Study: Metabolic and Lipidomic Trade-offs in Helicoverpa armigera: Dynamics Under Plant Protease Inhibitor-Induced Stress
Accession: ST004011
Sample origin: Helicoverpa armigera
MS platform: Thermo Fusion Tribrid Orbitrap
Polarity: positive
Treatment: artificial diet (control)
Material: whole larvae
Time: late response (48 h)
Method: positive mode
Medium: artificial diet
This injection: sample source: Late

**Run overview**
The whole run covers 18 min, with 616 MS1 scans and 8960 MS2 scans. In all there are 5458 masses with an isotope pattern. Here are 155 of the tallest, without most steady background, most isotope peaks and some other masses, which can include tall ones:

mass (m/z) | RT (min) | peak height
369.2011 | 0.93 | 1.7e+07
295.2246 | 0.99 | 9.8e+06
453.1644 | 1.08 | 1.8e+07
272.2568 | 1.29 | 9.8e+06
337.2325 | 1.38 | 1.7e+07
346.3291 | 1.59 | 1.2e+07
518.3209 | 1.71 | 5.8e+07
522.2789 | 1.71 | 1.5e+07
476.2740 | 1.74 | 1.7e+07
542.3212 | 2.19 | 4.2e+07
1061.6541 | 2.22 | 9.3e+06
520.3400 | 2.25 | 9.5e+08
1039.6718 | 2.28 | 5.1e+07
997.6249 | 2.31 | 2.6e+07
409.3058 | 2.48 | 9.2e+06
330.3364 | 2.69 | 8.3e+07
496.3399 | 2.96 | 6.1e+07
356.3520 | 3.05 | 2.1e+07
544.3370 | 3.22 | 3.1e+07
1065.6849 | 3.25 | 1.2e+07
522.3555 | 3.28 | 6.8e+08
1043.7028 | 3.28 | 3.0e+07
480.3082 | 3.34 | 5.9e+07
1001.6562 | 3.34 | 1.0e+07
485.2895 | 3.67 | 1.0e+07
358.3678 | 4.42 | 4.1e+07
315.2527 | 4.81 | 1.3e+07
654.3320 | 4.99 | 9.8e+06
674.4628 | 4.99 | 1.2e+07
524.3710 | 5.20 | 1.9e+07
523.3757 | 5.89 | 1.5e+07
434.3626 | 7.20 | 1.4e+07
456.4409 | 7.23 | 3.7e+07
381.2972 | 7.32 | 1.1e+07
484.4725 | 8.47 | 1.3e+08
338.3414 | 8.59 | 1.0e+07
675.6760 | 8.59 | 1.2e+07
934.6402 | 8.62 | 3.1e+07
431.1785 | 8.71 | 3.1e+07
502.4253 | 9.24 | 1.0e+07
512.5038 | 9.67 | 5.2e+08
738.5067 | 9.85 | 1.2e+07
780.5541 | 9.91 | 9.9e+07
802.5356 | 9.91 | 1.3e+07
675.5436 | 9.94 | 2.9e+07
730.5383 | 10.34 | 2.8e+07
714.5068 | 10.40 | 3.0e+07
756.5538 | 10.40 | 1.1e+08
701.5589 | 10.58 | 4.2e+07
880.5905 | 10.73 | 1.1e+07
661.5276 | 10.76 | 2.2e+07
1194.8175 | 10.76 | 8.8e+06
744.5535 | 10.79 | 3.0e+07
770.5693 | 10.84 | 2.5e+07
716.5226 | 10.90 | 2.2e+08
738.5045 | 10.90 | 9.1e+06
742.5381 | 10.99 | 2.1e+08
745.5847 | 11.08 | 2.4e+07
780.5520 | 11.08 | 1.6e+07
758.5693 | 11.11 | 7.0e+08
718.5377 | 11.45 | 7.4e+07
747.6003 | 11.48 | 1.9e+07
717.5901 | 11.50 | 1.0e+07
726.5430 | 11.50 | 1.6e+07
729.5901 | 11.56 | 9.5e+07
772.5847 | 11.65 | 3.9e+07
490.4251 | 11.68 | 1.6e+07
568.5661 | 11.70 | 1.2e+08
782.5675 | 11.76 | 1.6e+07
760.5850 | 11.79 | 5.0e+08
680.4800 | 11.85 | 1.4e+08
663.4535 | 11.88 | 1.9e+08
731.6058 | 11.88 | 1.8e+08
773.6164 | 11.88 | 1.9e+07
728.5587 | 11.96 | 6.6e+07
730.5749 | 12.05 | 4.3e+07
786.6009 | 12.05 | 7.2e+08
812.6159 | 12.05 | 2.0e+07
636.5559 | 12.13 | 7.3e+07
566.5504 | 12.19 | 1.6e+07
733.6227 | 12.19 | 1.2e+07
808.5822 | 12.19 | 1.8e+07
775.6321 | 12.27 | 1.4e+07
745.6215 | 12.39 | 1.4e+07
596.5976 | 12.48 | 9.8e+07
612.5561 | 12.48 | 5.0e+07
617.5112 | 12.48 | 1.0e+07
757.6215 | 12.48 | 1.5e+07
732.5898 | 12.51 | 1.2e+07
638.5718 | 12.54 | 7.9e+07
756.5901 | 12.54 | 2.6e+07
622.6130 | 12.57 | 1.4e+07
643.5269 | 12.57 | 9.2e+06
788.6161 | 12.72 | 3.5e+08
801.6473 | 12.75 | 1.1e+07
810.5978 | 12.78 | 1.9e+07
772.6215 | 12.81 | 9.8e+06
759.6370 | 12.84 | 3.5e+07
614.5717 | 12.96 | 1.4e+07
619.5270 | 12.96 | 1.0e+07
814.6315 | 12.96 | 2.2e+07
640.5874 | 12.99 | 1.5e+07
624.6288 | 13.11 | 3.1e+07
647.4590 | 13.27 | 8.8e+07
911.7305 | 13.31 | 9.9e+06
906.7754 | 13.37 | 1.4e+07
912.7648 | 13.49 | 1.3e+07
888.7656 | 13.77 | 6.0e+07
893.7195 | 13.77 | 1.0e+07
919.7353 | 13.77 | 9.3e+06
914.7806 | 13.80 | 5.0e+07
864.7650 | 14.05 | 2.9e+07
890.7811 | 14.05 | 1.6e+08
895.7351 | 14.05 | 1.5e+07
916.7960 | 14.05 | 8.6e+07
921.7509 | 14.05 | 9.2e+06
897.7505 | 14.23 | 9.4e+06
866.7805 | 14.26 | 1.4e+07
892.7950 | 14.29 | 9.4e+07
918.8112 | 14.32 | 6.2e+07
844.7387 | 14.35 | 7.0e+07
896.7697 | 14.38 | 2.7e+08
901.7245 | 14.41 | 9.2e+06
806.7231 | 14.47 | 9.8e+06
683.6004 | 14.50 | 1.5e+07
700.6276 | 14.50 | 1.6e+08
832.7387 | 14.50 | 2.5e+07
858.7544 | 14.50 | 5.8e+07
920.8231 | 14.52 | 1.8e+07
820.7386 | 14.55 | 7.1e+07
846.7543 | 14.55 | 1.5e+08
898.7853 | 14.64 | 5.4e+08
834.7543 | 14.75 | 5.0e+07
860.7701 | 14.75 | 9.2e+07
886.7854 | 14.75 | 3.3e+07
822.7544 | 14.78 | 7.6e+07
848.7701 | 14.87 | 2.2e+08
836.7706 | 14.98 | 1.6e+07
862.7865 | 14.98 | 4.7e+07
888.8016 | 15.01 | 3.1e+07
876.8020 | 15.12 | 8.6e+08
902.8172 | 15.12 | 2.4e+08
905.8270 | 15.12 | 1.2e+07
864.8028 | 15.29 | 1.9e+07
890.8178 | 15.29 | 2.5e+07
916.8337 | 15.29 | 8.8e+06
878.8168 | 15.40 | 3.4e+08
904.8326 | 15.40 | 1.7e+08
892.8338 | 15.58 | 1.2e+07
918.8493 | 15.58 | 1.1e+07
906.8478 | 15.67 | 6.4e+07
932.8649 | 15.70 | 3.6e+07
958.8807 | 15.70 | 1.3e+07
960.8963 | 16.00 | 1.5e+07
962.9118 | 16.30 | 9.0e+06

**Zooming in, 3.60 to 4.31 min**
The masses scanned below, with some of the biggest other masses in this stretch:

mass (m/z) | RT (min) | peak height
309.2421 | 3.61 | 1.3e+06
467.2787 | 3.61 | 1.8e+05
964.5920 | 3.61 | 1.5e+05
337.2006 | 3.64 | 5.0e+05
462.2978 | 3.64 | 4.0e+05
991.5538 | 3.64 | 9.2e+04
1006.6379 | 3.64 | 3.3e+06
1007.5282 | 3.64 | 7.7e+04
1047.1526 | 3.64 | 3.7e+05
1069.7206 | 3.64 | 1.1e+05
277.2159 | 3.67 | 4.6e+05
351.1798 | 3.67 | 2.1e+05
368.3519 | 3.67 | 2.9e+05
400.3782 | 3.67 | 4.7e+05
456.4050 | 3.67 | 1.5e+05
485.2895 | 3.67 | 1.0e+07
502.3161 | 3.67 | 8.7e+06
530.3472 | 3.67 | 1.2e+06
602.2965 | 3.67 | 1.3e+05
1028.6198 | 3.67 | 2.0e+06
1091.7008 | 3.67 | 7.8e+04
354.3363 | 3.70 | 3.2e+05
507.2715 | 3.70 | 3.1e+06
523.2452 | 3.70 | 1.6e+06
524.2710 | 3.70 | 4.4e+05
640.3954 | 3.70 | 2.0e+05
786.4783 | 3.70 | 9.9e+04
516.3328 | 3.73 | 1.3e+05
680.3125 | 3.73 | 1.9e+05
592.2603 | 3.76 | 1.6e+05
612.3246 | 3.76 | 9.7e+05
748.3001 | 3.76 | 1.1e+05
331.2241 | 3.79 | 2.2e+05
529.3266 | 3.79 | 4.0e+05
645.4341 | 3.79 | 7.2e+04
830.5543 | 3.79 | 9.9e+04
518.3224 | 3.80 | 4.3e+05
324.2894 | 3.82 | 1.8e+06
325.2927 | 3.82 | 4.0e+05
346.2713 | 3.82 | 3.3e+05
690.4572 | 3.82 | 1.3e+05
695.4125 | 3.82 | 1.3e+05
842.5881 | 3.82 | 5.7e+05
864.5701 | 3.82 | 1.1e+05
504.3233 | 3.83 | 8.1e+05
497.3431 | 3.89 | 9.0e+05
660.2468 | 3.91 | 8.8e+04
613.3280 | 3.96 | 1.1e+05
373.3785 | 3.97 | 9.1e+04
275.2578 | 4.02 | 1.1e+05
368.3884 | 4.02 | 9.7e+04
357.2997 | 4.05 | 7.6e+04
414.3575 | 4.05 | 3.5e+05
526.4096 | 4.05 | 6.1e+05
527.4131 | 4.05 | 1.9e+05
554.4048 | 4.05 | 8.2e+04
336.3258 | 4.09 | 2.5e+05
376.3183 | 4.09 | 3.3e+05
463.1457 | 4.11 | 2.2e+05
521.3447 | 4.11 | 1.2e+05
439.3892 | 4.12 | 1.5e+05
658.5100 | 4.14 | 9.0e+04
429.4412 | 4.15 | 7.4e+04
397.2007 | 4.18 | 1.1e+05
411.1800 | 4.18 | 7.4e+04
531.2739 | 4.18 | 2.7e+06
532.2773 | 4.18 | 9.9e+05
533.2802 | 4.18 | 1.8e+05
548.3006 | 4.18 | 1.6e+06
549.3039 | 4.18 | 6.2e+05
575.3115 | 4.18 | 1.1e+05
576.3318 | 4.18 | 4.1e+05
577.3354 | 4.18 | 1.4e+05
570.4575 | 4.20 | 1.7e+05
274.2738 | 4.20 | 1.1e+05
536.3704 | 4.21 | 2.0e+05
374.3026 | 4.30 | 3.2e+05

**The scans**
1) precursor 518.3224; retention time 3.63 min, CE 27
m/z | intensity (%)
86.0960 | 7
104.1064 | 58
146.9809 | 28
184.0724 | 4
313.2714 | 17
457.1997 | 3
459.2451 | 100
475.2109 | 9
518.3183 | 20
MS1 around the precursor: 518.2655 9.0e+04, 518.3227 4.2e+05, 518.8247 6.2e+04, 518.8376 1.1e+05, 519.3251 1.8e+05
Lipid LPC 16:0 (C24H50NO7P, [M+Na]+), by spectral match.
Peaks:
  518.3183: C24H50NNaO7P+ precursor
  459.2451: C21H41NaO7P+ (C3H9N lost)
  313.2714: C19H37O3+
  146.9809: C2H5NaO4P+
  104.1064: C5H14NO+
  86.0960: C5H12N+

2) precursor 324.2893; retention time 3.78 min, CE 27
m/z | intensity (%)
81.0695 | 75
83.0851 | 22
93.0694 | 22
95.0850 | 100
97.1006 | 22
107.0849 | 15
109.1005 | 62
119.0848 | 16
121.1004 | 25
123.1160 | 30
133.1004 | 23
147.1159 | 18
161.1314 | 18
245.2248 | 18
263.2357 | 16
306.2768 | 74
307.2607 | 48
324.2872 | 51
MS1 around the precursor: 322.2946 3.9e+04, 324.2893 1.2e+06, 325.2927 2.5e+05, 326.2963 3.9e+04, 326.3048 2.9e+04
Likely formula C20H37NO2 ([M+H]+, ion C20H38NO2+). Estimated probability 0.97.
Peaks:
  324.2872: C20H38NO2+ precursor
  307.2607: C20H35O2+ (NH3 lost)
  306.2768: C20H36NO+ (H2O lost)
  263.2357: C18H31O+ (C2H7NO lost)
  245.2248: C18H29+
  161.1314: C12H17+
  147.1159: C11H15+
  133.1004: C10H13+
  123.1160: C9H15+
  121.1004: C9H13+
  119.0848: C9H11+
  109.1005: C8H13+
  107.0849: C8H11+
  97.1006: C7H13+
  95.0850: C7H11+
  93.0694: C7H9+
  83.0851: C6H11+
  81.0695: C6H9+

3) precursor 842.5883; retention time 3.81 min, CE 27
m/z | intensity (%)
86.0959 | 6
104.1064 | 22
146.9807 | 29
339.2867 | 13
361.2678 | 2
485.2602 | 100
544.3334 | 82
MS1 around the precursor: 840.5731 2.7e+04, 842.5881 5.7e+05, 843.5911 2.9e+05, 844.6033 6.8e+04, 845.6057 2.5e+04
Small ions: 104.1064 C5H14NO+, 86.0959 C5H12N+. Possible markers: 104.1064 (choline). No formula scored well. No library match.

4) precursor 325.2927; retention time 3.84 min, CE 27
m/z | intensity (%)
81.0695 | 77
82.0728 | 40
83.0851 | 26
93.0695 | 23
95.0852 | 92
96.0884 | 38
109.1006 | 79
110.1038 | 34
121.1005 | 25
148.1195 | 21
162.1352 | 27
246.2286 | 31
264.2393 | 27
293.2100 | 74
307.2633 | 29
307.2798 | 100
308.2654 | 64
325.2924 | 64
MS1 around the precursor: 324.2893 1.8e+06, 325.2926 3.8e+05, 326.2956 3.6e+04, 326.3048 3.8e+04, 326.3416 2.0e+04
The ion is C20H38NO2+. The selected precursor is its M+1 isotope peak.

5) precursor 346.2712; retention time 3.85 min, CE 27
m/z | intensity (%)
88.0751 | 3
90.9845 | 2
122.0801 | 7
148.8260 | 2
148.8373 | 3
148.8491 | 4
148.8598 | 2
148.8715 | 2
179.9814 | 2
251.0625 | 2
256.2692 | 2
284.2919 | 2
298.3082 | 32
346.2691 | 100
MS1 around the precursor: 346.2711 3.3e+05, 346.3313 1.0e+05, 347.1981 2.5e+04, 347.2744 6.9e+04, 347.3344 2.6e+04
Appears at about the same time as scan 2, and the two masses fit one molecule, C20H37NO2, as [M+H]+ there and [M+Na]+ here. That would make the ion C20H37NNaO2+.

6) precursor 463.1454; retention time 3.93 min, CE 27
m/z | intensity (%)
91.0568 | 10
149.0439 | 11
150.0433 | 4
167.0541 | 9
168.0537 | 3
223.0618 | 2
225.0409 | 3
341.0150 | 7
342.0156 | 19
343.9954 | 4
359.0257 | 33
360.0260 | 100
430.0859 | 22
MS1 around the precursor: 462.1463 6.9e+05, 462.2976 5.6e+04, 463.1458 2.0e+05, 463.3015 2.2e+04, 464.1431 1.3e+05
Reads as siloxane background ion. A better scan would help confirm this. Estimated probability 0.93.

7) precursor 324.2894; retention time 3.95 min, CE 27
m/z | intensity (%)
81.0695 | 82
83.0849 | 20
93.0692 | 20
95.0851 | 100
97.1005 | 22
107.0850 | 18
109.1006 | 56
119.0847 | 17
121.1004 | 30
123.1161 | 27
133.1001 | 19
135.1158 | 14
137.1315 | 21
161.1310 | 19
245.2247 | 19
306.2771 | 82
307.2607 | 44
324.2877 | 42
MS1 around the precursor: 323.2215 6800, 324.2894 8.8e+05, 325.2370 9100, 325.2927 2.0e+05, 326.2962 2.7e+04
Likely formula C20H37NO2 ([M+H]+, ion C20H38NO2+). Estimated probability 0.97.
Peaks:
  324.2877: C20H38NO2+ precursor
  307.2607: C20H35O2+ (NH3 lost)
  306.2771: C20H36NO+ (H2O lost)
  245.2247: C18H29+
  161.1310: C12H17+
  137.1315: C10H17+
  135.1158: C10H15+
  133.1001: C10H13+
  123.1161: C9H15+
  121.1004: C9H13+
  119.0847: C9H11+
  109.1006: C8H13+
  107.0850: C8H11+
  97.1005: C7H13+
  95.0851: C7H11+
  93.0692: C7H9+
  83.0849: C6H11+
  81.0695: C6H9+

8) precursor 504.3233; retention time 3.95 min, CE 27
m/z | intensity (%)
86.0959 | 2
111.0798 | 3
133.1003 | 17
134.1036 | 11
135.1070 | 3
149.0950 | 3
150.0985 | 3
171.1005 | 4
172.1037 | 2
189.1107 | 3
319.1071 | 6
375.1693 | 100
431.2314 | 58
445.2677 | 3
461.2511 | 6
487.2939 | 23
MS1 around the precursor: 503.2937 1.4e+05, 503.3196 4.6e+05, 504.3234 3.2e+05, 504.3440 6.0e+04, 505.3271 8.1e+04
Tentative composition C29H44NO6+. The selected precursor is its M+2 isotope peak.

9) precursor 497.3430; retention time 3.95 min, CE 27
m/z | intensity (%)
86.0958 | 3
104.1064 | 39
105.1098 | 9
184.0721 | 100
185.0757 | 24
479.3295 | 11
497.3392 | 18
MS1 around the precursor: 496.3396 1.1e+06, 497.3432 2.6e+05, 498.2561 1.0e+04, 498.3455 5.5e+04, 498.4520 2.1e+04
The ion is C24H51NO7P+. Estimated probability 0.97. Class: Glycerophospholipids. The selected precursor is its M+1 isotope peak.

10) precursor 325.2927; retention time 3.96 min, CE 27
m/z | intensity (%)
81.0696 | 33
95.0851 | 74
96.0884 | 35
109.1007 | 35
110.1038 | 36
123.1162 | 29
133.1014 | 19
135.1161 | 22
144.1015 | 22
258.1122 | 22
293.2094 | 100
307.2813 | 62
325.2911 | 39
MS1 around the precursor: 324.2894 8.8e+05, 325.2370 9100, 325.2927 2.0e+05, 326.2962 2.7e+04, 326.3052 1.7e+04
The ion is C20H38NO2+. The selected precursor is its M+1 isotope peak.

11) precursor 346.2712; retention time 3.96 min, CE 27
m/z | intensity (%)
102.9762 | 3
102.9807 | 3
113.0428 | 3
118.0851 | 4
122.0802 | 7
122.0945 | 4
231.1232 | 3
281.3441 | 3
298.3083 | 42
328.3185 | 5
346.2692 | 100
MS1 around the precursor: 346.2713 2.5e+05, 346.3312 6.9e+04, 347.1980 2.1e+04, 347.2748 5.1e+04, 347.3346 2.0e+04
Appears at about the same time as scan 2, and together they fit one molecule, C20H37NO2, as [M+H]+ there and [M+Na]+ here. That would make the ion C20H37NNaO2+.

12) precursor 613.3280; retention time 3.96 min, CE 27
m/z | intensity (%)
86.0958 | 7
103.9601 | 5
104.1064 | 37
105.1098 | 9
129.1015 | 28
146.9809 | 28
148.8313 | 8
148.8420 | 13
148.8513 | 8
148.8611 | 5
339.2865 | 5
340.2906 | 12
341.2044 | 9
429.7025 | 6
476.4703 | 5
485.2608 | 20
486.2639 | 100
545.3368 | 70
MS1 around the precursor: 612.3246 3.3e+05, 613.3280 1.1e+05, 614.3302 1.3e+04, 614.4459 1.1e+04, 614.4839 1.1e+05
Small ions: 129.1015 C6H13N2O+, 104.1064 C5H14NO+, 86.0958 C5H12N+. Possible markers: 104.1064 (choline). Candidate ion formulas, none certain: C37H45N2O6+, score 0.10. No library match.

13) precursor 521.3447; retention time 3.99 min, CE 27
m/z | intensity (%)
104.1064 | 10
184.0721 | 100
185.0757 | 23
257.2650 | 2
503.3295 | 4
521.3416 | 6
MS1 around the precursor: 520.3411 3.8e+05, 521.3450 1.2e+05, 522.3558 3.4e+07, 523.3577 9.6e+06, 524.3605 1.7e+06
Tentatively the lipid LPC 18:2 (C26H50NO7P, [M+H]+). The selected precursor is its M+1 isotope peak. Estimated probability 0.55.

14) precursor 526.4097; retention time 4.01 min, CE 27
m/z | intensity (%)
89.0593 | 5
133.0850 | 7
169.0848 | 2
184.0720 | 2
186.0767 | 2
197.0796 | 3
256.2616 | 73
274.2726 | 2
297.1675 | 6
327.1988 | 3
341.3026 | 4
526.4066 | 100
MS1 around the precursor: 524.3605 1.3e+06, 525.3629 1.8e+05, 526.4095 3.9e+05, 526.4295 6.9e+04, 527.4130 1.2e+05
Precursor ion composition C30H56NO6+; no structure assigned.
Peaks:
  526.4066: C30H56NO6+ precursor
  341.3026: C21H41O3+
  297.1675: C16H25O5+
  256.2616: C16H34NO+
  197.0796: C10H13O4+

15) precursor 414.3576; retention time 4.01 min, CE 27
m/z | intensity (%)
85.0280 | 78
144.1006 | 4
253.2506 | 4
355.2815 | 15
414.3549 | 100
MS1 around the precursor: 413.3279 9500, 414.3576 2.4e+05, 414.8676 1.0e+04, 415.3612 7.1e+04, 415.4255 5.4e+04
CAR 17:0, C24H47NO4, [M+H]+; acylcarnitine by its class-specific fragments.
Peaks:
  414.3549: C24H48NO4+ precursor
  355.2815: C21H39O4+ (C3H9N lost)
  253.2506: C17H33O+
  144.1006: C7H14NO2+
  85.0280: C4H5O2+

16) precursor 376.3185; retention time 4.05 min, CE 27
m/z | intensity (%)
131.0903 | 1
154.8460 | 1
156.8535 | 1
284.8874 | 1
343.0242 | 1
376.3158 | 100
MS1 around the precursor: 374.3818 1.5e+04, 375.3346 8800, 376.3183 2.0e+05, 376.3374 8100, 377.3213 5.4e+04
The ion is C22H43NNaO2+. Another ion of the same compound would help confirm this.

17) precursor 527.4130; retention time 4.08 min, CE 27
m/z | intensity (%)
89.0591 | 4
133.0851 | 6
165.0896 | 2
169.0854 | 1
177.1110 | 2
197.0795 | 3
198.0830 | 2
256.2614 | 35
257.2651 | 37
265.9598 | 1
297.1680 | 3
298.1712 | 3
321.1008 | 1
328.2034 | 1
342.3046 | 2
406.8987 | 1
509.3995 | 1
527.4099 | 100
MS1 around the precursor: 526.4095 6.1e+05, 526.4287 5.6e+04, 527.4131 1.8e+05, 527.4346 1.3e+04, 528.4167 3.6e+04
Small ions: 133.0851 C6H13O3+, 89.0591 C4H9O2+. Possible markers: 133.0851 (polyethylene glycol unit). No formula scored well. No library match.

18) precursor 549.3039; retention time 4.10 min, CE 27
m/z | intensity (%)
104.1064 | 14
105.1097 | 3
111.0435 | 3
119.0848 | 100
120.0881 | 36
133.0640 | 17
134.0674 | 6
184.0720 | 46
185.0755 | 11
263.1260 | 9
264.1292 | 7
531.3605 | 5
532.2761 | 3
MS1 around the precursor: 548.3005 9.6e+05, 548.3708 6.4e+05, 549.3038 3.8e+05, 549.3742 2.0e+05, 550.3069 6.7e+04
Small ions: 119.0848 C9H11+, 104.1064 C5H14NO+. Candidate ion formulas, none certain: C24H46N4O8P+, score 0.26. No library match.

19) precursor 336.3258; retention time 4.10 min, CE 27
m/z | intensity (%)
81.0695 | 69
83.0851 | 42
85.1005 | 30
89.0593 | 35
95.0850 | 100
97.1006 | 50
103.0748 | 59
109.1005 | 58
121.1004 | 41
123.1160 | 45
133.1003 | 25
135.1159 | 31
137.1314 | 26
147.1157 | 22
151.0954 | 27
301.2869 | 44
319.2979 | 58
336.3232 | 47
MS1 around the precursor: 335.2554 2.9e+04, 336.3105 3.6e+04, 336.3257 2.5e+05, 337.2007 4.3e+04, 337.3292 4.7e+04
Likely formula C22H41NO ([M+H]+, ion C22H42NO+). Estimated probability 0.93.
Peaks:
  336.3232: C22H42NO+ precursor
  319.2979: C22H39O+ (NH3 lost)
  301.2869: C22H37+ (H2O + NH3 lost)
  147.1157: C11H15+
  137.1314: C10H17+
  135.1159: C10H15+
  133.1003: C10H13+
  123.1160: C9H15+
  121.1004: C9H13+
  109.1005: C8H13+
  97.1006: C7H13+
  95.0850: C7H11+
  85.1005: C6H13+
  83.0851: C6H11+
  81.0695: C6H9+

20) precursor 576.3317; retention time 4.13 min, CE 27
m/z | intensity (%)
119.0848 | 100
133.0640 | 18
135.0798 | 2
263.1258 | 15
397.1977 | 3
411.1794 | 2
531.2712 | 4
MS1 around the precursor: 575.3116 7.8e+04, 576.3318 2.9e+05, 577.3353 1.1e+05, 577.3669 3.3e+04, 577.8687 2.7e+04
Candidate ion formulas, none certain: C35H46NO6+, score 0.81. Assuming C35H46NO6+: peaks explained: 263.1258 C15H19O4+, 133.0640 C9H9O+, 119.0848 C9H11+. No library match.

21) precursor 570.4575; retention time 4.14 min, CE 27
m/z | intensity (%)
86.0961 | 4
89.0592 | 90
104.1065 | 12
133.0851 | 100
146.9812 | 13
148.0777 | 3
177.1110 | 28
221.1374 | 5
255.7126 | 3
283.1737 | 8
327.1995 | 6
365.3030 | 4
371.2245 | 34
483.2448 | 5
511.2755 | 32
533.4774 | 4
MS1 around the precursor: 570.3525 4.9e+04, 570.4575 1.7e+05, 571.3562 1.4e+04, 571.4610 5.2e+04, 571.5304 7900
Likely formula C29H60O9 ([M+NH4]+, ion C29H64NO9+). Estimated probability 0.93.
Peaks:
  371.2245: C16H35O9+
  327.1995: C14H31O8+
  283.1737: C12H27O7+
  221.1374: C10H21O5+
  177.1110: C8H17O4+
  133.0851: C6H13O3+
  89.0592: C4H9O2+
Possible structures for C29H60O9 [M+NH4]+ (probability):
  CCCCCCCCCCCC(C)OCCOCCOCCOCCOCCOCCOCCOCCO (26%)
  CCCCCCCCCCCCCOCCOCCOCCOCCOCCOCCOCCOCCO (14%)
  CCCCCCCCCCC(CC)OCCOCCOCCOCCOCCOCCOCCOCCO (in silico) (4%)
  CCCCCCC(CCCCCC)OCCOCCOCCOCCOCCOCCOCCOCCO (in silico) (3%)
  something else (53%)

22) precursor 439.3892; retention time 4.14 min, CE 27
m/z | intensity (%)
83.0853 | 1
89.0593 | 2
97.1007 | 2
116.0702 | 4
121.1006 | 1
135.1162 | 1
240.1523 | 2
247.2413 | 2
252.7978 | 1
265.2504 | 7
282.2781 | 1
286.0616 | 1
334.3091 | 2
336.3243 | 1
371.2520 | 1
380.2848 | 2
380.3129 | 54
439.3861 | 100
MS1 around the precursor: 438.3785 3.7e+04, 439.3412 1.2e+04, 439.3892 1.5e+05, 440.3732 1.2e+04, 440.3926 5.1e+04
Mass differences fit C3H9N to 380.3129. Candidate ion formulas, none certain: C26H51N2O3+, score 0.76. Top candidate: [M+H]+ of C26H50N2O3. Assuming C26H51N2O3+: peaks explained: 380.3129 C23H42NO3+, 265.2504 C18H33O+, 116.0702 C5H10NO2+. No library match.

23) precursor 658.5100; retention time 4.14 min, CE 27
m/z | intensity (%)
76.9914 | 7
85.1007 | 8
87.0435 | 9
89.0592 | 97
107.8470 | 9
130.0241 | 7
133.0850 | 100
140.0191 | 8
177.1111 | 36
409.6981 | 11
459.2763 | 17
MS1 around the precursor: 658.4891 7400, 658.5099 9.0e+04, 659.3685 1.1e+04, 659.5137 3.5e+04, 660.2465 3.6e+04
Likely formula C33H68O11 ([M+NH4]+, ion C33H72NO11+). Estimated probability 0.77.
Peaks:
  459.2763: C20H43O11+
  177.1111: C8H17O4+
  133.0850: C6H13O3+
  89.0592: C4H9O2+
  87.0435: C4H7O2+
  85.1007: C6H13+
Possible structures for C33H68O11 [M+NH4]+ (probability):
  C13-Alcohol-10-ethoxylate, CCCCCCCCCCCCCOCCOCCOCCOCCOCCOCCOCCOCCOCCOCCO (23%)
  CCCCCCCCCCCC(C)OCCOCCOCCOCCOCCOCCOCCOCCOCCOCCO (20%)
  CC(C)CCCCCCCCCCOCCOCCOCCOCCOCCOCCOCCOCCOCCOCCO (5%)
  something else (52%)

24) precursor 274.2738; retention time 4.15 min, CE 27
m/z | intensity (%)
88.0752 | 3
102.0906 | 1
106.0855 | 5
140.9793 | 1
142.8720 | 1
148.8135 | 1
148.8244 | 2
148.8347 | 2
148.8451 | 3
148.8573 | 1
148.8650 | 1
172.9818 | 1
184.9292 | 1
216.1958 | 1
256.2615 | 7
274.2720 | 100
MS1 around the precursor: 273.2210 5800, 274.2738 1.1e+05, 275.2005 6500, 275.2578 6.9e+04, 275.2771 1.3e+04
The ion is C16H36NO2+. Estimated probability 0.94.
Peaks:
  274.2720: C16H36NO2+ precursor
  256.2615: C16H34NO+ (H2O lost)
  106.0855: C4H12NO2+
  102.0906: C5H12NO+
  88.0752: C4H10NO+
Possible structures (probability):
  Lauryldiethanolamine, CCCCCCCCCCCCN(CCO)CCO as [M+H]+ (34%)
  Palmitic acid, CCCCCCCCCCCCCCCC(=O)O as [M+NH4]+ (24%)
  Methyl pentadecanoate, CCCCCCCCCCCCCCC(=O)OC as [M+NH4]+ (4%)
  something else (38%)

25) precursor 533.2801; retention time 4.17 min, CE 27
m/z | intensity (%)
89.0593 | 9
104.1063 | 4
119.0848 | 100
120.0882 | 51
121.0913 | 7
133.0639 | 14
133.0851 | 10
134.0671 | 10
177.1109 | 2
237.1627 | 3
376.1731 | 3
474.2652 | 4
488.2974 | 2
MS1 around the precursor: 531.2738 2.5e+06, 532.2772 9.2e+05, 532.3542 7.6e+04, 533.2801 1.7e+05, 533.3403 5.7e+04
Small ions: 133.0851 C6H13O3+, 119.0848 C9H11+, 89.0593 C4H9O2+. No formula scored well. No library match.

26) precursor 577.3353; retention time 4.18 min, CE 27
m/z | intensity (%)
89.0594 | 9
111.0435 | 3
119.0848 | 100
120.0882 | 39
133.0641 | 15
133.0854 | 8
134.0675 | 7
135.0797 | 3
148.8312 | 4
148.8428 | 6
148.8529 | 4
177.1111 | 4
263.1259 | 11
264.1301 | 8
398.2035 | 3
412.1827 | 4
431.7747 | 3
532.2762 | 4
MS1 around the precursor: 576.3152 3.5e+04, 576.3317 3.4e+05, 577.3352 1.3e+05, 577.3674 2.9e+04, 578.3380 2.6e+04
Tentative composition C26H55KN2O7P+. Another ion of the same compound would help confirm this. Estimated probability 0.59.
Peaks:
  532.2762: C24H48KNO7P+ (C2H7N lost)
  133.0641: C9H9O+
  119.0848: C9H11+

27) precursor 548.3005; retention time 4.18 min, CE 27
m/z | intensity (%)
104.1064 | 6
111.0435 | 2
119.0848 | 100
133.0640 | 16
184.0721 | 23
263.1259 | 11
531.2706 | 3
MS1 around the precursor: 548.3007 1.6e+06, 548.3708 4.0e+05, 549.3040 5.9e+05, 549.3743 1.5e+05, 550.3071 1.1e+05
Tentative composition C33H42NO6+. Estimated probability 0.57.
Peaks:
  263.1259: C15H19O4+
  133.0640: C9H9O+
  119.0848: C9H11+

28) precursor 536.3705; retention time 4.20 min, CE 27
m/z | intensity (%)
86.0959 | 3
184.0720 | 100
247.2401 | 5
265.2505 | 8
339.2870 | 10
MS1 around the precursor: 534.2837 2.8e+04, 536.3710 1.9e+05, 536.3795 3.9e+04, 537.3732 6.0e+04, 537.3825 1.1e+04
Likely formula C27H54NO7P ([M+H]+, ion C27H55NO7P+). Estimated probability 0.95.
Peaks:
  339.2870: C21H39O3+
  265.2505: C18H33O+
  247.2401: C18H31+
  184.0720: C5H15NO4P+

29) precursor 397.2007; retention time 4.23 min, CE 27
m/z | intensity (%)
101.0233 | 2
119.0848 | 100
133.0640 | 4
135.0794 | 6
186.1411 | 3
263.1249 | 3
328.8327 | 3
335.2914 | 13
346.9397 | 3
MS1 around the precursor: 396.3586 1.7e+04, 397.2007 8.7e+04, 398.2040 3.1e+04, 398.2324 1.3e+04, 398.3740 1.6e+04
The ion is C24H29O5+. Estimated probability 0.96.
Peaks:
  135.0794: C9H11O+
  119.0848: C9H11+
Possible structures for C24H30O6 [M+H-H2O]+ (probability):
  Dimethyldibenzylidene sorbitol, Cc1ccc(C2OC3COC(c4ccc(C)c(C)c4)OC3C(C(O)CO)O2)cc1C (21%)
  Cc1ccc(C)c(C2OC3COC(c4cc(C)ccc4C)OC3C(C(O)CO)O2)c1 (7%)
  something else (72%)

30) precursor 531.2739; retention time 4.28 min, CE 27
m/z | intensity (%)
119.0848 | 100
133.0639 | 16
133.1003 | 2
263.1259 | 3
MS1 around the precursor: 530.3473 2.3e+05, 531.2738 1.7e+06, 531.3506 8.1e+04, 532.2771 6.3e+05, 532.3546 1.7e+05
Candidate ion formulas, none certain: C33H39O6+, score 0.82; C25H43N2O8S+, score 0.10. Top candidate: [M+H]+ of C33H38O6. Assuming C33H39O6+: fragment formulas: 133.0639 C9H9O+, 119.0848 C9H11+. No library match.

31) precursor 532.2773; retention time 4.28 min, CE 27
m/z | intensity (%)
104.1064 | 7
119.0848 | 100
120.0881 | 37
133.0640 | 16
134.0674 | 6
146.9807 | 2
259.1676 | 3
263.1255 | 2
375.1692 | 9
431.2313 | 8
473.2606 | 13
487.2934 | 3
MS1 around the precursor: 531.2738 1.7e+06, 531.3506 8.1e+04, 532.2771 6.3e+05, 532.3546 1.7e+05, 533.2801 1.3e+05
Small ions: 119.0848 C9H11+, 104.1064 C5H14NO+. No formula scored well. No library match.

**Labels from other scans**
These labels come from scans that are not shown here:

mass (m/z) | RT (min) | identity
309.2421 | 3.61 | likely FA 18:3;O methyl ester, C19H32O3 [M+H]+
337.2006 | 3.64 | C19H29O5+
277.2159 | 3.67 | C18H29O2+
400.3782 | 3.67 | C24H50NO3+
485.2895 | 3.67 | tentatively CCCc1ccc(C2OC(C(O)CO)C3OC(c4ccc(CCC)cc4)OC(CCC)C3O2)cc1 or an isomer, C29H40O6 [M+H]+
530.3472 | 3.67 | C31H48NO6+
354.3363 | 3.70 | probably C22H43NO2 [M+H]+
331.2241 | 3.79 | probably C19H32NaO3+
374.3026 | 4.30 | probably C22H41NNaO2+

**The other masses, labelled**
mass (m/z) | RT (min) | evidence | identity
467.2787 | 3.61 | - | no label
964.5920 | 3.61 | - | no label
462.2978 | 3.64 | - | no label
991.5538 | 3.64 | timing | probably [2M+Na]+ of the molecule that gives 485.2895 (C29H40O6)
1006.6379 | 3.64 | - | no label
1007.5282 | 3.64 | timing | probably [2M+K]+ of the molecule that gives 485.2895 (C29H40O6)
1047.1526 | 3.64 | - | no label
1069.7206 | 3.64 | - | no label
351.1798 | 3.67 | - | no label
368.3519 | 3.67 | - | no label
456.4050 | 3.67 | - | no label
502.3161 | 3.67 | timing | probably [M+NH4]+ of the molecule that gives 485.2895 (C29H40O6)
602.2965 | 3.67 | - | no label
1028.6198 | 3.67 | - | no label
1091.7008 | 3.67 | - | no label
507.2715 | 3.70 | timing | probably [M+Na]+ of the molecule that gives 485.2895 (C29H40O6)
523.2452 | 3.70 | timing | probably [M+K]+ of the molecule that gives 485.2895 (C29H40O6)
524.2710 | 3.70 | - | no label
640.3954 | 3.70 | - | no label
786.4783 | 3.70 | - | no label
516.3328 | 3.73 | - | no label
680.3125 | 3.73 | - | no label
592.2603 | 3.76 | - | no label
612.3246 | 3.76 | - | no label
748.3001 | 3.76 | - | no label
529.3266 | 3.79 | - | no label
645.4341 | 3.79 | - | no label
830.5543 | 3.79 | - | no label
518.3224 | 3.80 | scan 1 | putatively LPC 16:0, C24H50NO7P [M+Na]+
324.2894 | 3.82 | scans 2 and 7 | probably C20H37NO2 [M+H]+
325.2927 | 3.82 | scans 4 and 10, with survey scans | probably an isotope peak of 324.2894
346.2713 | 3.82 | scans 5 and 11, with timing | probably [M+Na]+ of the molecule that gives 324.2894 (C20H37NO2)
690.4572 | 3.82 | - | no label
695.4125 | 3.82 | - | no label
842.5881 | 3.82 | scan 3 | no label
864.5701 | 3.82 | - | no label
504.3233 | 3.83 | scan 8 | perhaps an isotope peak of C29H44NO6+
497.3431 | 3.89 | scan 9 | perhaps an isotope peak of C24H51NO7P+
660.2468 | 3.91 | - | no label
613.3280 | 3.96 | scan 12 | no label
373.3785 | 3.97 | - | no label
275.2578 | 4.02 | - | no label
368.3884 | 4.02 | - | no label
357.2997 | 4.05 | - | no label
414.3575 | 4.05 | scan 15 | CAR 17:0, C24H47NO4 [M+H]+
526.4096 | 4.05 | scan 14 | C30H56NO6+
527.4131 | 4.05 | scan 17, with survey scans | probably an isotope peak of 526.4096
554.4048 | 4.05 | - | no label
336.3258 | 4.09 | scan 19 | probably C22H41NO [M+H]+
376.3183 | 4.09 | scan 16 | probably C22H43NNaO2+
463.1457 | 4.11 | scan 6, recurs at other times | probably a siloxane background ion (perhaps background, or a peak's tail)
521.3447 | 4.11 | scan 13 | perhaps an isotope peak of C26H51NO7P+
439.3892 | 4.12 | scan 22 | no label
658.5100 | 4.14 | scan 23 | probably C33H68O11 [M+NH4]+
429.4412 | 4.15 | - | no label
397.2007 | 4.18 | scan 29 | C24H29O5+
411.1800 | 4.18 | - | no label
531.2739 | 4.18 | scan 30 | no label
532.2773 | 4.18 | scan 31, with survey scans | probably an isotope peak of 531.2739
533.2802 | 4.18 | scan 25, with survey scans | probably an isotope peak of 531.2739
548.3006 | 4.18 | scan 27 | tentatively C33H42NO6+
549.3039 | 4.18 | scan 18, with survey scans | probably an isotope peak of 548.3006
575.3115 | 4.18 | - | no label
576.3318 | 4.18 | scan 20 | no label
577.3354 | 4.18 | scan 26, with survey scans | probably an isotope peak of 576.3318, and not the ion that its scan alone suggests
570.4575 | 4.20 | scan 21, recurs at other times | probably C29H60O9 [M+NH4]+ (perhaps background, or a peak's tail)
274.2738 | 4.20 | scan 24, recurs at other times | C16H36NO2+ (perhaps background, or a peak's tail)
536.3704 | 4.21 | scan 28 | probably C27H54NO7P [M+H]+

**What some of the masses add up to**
- At 3.67 min, 6 masses probably come from one molecule, tentatively CCCc1ccc(C2OC(C(O)CO)C3OC(c4ccc(CCC)cc4)OC(CCC)C3O2)cc1 or an isomer (C29H40O6): 485.2895 [M+H]+, 507.2715 [M+Na]+, 502.3161 [M+NH4]+, 523.2452 [M+K]+, 991.5538 [2M+Na]+ and 1007.5282 [2M+K]+.
- At 3.82 min, 2 masses probably come from one molecule, C20H37NO2: 324.2894 [M+H]+ and 346.2713 [M+Na]+.